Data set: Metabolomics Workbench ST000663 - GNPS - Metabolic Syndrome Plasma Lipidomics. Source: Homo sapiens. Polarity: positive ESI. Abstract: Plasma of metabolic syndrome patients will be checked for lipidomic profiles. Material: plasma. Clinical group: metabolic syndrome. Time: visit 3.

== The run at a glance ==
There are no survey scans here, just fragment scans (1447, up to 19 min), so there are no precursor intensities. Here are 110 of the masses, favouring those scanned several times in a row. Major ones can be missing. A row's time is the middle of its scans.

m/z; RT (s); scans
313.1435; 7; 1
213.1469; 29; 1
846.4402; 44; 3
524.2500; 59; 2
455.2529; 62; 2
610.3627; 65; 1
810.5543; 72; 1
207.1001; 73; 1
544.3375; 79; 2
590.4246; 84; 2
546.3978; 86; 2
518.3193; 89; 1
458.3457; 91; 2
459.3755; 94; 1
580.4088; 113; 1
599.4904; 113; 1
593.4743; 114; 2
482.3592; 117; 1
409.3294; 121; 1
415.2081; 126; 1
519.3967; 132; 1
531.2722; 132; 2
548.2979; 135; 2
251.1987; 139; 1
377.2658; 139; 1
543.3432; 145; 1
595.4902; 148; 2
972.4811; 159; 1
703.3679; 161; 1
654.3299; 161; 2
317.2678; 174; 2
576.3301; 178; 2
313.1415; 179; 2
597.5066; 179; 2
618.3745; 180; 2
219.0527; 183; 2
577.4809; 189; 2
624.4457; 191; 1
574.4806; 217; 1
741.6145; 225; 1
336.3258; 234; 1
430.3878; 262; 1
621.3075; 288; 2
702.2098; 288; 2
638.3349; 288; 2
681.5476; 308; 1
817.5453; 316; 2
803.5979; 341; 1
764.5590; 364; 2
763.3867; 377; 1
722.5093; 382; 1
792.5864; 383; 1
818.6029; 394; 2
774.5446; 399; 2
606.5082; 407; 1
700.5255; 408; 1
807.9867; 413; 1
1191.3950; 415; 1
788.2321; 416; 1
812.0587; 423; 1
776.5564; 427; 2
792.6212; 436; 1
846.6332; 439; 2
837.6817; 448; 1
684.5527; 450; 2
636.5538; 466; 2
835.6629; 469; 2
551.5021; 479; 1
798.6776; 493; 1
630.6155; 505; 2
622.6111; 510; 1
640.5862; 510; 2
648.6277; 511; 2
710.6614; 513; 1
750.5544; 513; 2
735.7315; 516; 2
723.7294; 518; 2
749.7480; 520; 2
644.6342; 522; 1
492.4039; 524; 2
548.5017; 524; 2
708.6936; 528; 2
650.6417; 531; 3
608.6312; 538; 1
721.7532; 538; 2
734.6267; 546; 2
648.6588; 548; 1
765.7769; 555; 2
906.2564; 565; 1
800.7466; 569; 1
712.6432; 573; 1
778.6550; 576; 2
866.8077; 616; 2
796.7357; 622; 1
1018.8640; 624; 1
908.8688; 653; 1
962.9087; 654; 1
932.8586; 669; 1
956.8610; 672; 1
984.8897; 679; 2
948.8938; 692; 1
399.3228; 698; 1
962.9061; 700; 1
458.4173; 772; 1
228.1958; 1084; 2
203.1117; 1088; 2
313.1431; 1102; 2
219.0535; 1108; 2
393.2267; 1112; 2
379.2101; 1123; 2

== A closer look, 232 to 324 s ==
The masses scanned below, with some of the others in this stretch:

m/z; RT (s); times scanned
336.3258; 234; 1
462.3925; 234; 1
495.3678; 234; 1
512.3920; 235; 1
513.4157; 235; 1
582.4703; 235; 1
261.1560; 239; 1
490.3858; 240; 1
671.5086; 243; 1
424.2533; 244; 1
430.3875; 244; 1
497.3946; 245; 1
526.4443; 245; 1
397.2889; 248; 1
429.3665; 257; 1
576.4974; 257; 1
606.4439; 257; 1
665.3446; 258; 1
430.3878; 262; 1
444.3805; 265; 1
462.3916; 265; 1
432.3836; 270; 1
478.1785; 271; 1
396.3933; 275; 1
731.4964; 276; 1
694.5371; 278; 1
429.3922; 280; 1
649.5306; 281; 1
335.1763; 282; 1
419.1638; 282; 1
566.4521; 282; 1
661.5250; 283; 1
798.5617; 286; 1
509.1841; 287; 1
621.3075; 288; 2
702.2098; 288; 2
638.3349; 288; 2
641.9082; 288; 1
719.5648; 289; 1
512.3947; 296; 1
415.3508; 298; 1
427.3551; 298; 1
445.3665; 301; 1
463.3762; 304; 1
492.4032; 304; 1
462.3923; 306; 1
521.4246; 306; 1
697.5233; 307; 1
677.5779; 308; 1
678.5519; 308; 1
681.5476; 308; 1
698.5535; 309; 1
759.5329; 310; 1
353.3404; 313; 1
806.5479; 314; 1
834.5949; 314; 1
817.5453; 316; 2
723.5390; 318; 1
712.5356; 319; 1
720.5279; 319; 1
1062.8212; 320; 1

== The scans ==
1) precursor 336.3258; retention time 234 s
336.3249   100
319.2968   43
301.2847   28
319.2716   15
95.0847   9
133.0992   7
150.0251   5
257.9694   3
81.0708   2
The ion is C22H42NO+. A better scan would help confirm this.

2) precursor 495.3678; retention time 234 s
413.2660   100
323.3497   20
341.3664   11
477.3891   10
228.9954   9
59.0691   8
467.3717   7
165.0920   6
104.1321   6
Ion formula probably C29H51O6+. Another ion of the same compound would help confirm this.

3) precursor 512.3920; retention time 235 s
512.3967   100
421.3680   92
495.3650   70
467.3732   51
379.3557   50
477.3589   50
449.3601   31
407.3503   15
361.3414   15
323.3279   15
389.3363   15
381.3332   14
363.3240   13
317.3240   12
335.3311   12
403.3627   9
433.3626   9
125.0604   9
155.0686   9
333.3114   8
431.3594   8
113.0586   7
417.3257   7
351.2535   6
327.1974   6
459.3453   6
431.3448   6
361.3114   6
C29H54NO6+; most likely C29H50O6 as [M+NH4]+. No structure assigned.
Peak formulas, by exact mass: 512.3967: C29H54NO6+ (precursor); 495.3650: C29H51O6+ (NH3 lost); 477.3589: C29H49O5+ (H2O + NH3 lost); 467.3732: C28H51O5+ (CH3NO lost); 459.3453: C29H47O4+ (2 H2O + NH3 lost); 449.3601: C28H49O4+ (CH5NO2 lost); 421.3680: C27H49O3+ (C2H5NO3 lost); 407.3503: C26H47O3+; 379.3557: C25H47O2+; 363.3240: C24H43O2+; 361.3114: C24H41O2+; 351.2535: C21H35O4+; 335.3311: C23H43O+; 125.0604: C7H9O2+; 113.0586: C6H9O2+

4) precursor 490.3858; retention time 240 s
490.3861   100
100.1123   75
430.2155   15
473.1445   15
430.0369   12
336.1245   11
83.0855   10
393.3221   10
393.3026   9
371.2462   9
C30H52NO4+; most likely C30H51NO4 as [M+H]+. No structure assigned.
Peak formulas, by exact mass: 490.3861: C30H52NO4+ (precursor); 393.3221: C24H43NO3+•; 393.3026: C27H39NO+•; 100.1123: C6H14N+; 83.0855: C6H11+

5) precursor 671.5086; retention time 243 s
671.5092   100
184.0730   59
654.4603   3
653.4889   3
Lipid: SM 32:3;O2 (C37H71N2O6P, [M+H]+).
Peak formulas, by exact mass: 671.5092: C37H72N2O6P+ (precursor); 184.0730: C5H15NO4P+

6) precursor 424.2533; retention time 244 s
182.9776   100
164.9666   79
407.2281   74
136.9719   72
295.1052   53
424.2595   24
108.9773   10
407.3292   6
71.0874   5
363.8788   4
C20H42NO4S2+; most likely C20H38O4S2 as [M+NH4]+. No structure assigned.
Peak formulas, by exact mass: 424.2595: C20H42NO4S2+ (precursor); 407.2281: C20H39O4S2+ (NH3 lost); 182.9776: C4H7O4S2+; 164.9666: C4H5O3S2+; 136.9719: C3H5O2S2+; 108.9773: C2H5OS2+
Candidates for C20H38O4S2 [M+NH4]+, with the chance of each: CCCCC(CC)COC(=O)CSSCC(=O)OCC(CC)CCCC (29%); CC(C)CCCCCOC(=O)CSSCC(=O)OCCCCCC(C)C (14%); octyl 2-[(2-octoxy-2-oxoethyl)disulfanyl]acetate, CCCCCCCCOC(=O)CSSCC(=O)OCCCCCCCC (7%); CCCCC(C)CCOC(=O)CSSCC(=O)OCCC(C)CCCC (4%); CC(C)CCC(C)COC(=O)CSSCC(=O)OCC(C)CCC(C)C (3%); none of these (43%)

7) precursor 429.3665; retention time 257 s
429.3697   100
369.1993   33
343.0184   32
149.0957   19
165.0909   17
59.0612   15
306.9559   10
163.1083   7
The ion is C24H49N2O4+. Another ion of the same compound would help confirm this.

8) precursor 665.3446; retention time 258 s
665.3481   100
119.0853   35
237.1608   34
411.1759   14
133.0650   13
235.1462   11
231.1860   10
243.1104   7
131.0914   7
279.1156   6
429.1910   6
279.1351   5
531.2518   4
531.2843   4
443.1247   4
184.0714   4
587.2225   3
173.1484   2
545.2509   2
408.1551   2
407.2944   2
The ion is best explained as C36H42FN10O2+.
Peak formulas, by exact mass: 665.3481: C36H42FN10O2+ (precursor); 443.1247: C21H14FN9O2+•; 279.1156: C22H15+; 237.1608: C13H21N2O2+; 235.1462: C13H18FN3+•; 119.0853: C9H11+

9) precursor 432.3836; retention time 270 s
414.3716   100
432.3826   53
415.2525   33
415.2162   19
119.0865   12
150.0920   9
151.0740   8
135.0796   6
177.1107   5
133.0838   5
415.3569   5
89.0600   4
The ion is C28H50NO2+.
Peak formulas, by exact mass: 432.3826: C28H50NO2+ (precursor); 415.3569: C28H47O2+ (NH3 lost); 414.3716: C28H48NO+ (H2O lost); 150.0920: C9H12NO+; 135.0796: C9H11O+; 119.0865: C9H11+

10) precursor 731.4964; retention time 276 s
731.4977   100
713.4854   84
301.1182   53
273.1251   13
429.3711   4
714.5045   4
Candidate ion formulas, none certain: C45H67N2O6+ 0.28. Losses from the precursor: H2O to 713.4854.

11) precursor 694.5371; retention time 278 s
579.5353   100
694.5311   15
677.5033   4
The ion is C37H77NO8P+.

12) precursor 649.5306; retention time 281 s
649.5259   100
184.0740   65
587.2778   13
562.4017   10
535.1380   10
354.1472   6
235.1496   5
Probably SM 30:0;O2, C35H73N2O6P, as [M+H]+. A better scan would help confirm this.
Peak formulas, by exact mass: 649.5259: C35H74N2O6P+ (precursor); 235.1496: C18H19+; 184.0740: C5H15NO4P+

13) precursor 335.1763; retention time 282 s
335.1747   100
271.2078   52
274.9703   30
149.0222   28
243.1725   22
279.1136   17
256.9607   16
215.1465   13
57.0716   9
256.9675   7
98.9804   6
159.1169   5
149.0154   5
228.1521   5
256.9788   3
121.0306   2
Losses from the precursor: C4H8 to 279.1136. Low-mass fragments fit 159.1169 C12H15+.

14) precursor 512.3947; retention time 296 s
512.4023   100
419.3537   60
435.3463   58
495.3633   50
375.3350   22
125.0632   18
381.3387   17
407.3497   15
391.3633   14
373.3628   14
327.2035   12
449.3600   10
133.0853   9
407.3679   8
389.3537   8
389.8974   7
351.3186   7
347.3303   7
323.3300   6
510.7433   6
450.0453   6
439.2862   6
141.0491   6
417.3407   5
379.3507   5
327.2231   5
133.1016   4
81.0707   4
Low-mass fragments fit 133.1016 C10H13+, 81.0707 C6H9+.

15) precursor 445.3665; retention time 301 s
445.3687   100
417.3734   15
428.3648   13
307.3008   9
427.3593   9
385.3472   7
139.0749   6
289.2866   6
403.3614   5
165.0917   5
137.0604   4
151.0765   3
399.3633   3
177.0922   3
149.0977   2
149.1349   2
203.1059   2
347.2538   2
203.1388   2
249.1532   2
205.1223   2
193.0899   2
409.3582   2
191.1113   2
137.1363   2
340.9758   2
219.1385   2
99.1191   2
Ion formula probably C29H49O3+.
Peak formulas, by exact mass: 445.3687: C29H49O3+ (precursor); 428.3648: C29H48O2+•; 427.3593: C29H47O2+ (H2O lost); 417.3734: C28H49O2+ (CO lost); 399.3633: C28H47O+ (CH2O2 lost); 385.3472: C27H45O+ (C2H4O2 lost); 307.3008: C21H39O+; 219.1385: C14H19O2+; 205.1223: C13H17O2+; 203.1059: C13H15O2+; 165.0917: C10H13O2+; 139.0749: C8H11O2+; 137.0604: C8H9O2+

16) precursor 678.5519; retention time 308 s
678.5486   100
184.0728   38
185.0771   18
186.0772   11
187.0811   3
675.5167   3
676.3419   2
Candidate ion formulas, none certain: C36H77N3O6P+ 0.09.

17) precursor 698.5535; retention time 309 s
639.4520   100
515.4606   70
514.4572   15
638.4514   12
Ion formula probably C40H76NO8+. Another ion of the same compound would help confirm this.

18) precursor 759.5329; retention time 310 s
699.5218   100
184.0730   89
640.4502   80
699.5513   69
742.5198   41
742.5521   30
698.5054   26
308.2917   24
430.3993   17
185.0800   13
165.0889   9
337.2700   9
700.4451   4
Ion formula probably C41H77NO9P+.

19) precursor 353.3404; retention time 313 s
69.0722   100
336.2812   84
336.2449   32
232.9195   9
The ion is C23H45O2+. A better scan would help confirm this.

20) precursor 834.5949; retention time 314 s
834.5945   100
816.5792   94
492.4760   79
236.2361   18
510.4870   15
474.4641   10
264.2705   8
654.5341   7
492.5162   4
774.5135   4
A weak lead: Hex2Cer 32:1;O2, C44H83NO13, [M+H]+.
Peak formulas, by exact mass: 834.5945: C44H84NO13+ (precursor); 816.5792: C44H82NO12+ (H2O lost); 654.5341: C38H72NO7+; 510.4870: C32H64NO3+; 492.5162: C33H66NO+; 492.4760: C32H62NO2+; 474.4641: C32H60NO+; 236.2361: C16H30N+

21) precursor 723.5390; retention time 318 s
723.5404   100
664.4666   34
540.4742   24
A weak lead: SM 34:2;O2, C39H77N2O6P, [M+Na]+.
Peak formulas, by exact mass: 723.5404: C39H77N2NaO6P+ (precursor); 664.4666: C36H68NNaO6P+ (C3H9N lost)

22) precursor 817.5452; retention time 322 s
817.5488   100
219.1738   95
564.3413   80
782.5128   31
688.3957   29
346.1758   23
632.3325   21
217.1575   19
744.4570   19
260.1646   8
C48H73N4O7+; most likely C48H69N3O7 as [M+NH4]+. No structure assigned. Class: Benzene and substituted derivatives.
Peak formulas, by exact mass: 817.5488: C48H73N4O7+ (precursor); 782.5128: C48H68N3O6+ (H2O + NH3 lost); 744.4570: C44H62N3O7+ (C4H11N lost); 688.3957: C40H54N3O7+; 632.3325: C36H46N3O7+; 564.3413: C33H46N3O5+; 346.1758: C18H24N3O4+; 260.1646: C16H22NO2+; 219.1738: C15H23O+
Candidates for C48H69N3O7 [M+NH4]+, with the chance of each: CC(C)(C)c1cc(Cn2c(=O)n(Cc3cc(C(C)(C)C)c(O)c(C(C)(C)C)c3)c(=O)n(C(O)c3cc(C(C)(C)C)c(O)c(C(C)(C)C)c3)c2=O)cc(C(C)(C)C)c1O (in silico) (12%); CC(C)(C)c1cc(Cn2c(=O)n(Cc3cc(C(C)(C)C)c(O)c(C(C)(C)C)c3)c(=O)n(Cc3cc(C(C)(C)C)c(O)c(C(C)(C)CO)c3)c2=O)cc(C(C)(C)C)c1O (in silico) (4%); none of these (84%)

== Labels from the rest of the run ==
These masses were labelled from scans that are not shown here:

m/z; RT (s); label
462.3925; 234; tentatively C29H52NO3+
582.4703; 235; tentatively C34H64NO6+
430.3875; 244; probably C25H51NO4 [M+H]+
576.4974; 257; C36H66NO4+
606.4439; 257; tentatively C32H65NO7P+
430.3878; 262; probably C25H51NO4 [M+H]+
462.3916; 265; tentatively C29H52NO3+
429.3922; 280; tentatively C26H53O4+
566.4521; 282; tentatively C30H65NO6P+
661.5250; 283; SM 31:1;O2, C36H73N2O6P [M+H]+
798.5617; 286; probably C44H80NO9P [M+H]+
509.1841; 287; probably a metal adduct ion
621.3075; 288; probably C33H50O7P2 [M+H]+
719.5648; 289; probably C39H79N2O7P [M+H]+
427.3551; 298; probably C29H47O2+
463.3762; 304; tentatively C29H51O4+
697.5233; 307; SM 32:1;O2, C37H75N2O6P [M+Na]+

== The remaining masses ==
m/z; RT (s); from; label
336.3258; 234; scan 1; probably C22H42NO+
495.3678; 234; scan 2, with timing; probably [M+H]+ of the molecule that gives 512.3920 (C29H50O6)
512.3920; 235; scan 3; probably C29H50O6 [M+NH4]+
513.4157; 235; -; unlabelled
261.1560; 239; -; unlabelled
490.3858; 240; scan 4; probably C30H51NO4 [M+H]+
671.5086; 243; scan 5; SM 32:3;O2, C37H71N2O6P [M+H]+
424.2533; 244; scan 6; probably C20H38O4S2 [M+NH4]+
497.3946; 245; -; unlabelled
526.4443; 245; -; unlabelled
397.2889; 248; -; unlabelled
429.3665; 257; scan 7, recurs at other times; probably C24H49N2O4+ (perhaps background, or a peak's tail)
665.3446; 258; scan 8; C36H42FN10O2+
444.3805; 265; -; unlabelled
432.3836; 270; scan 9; C28H50NO2+
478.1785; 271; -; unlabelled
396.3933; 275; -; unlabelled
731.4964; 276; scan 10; unlabelled
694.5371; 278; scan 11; probably C37H77NO8P+
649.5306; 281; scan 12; likely SM 30:0;O2, C35H73N2O6P [M+H]+
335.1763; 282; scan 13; unlabelled
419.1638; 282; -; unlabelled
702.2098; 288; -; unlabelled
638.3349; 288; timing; probably [M+NH4]+ of the molecule that gives 621.3075 (C33H50O7P2)
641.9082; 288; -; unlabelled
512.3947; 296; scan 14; unlabelled
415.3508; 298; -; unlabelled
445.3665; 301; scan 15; tentatively C29H49O3+
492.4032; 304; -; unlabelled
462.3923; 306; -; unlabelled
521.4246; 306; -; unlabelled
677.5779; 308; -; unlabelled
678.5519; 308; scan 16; unlabelled
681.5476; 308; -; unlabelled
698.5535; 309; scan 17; tentatively C40H76NO8+
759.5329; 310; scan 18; perhaps an isotope peak of C41H77NO9P+
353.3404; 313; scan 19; probably C23H45O2+
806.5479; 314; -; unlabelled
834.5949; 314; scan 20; tentatively Hex2Cer 32:1;O2, C44H83NO13 [M+H]+
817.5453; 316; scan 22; probably C48H69N3O7 [M+NH4]+
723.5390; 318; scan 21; tentatively SM 34:2;O2, C39H77N2O6P [M+Na]+
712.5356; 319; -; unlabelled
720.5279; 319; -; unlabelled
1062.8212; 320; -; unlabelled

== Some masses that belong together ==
- At 235 s, 2 masses probably come from one molecule, C29H50O6: 512.3920 [M+NH4]+ and 495.3678 [M+H]+.
- At 288 s, 2 masses probably come from one molecule, C33H50O7P2: 621.3075 [M+H]+ and 638.3349 [M+NH4]+.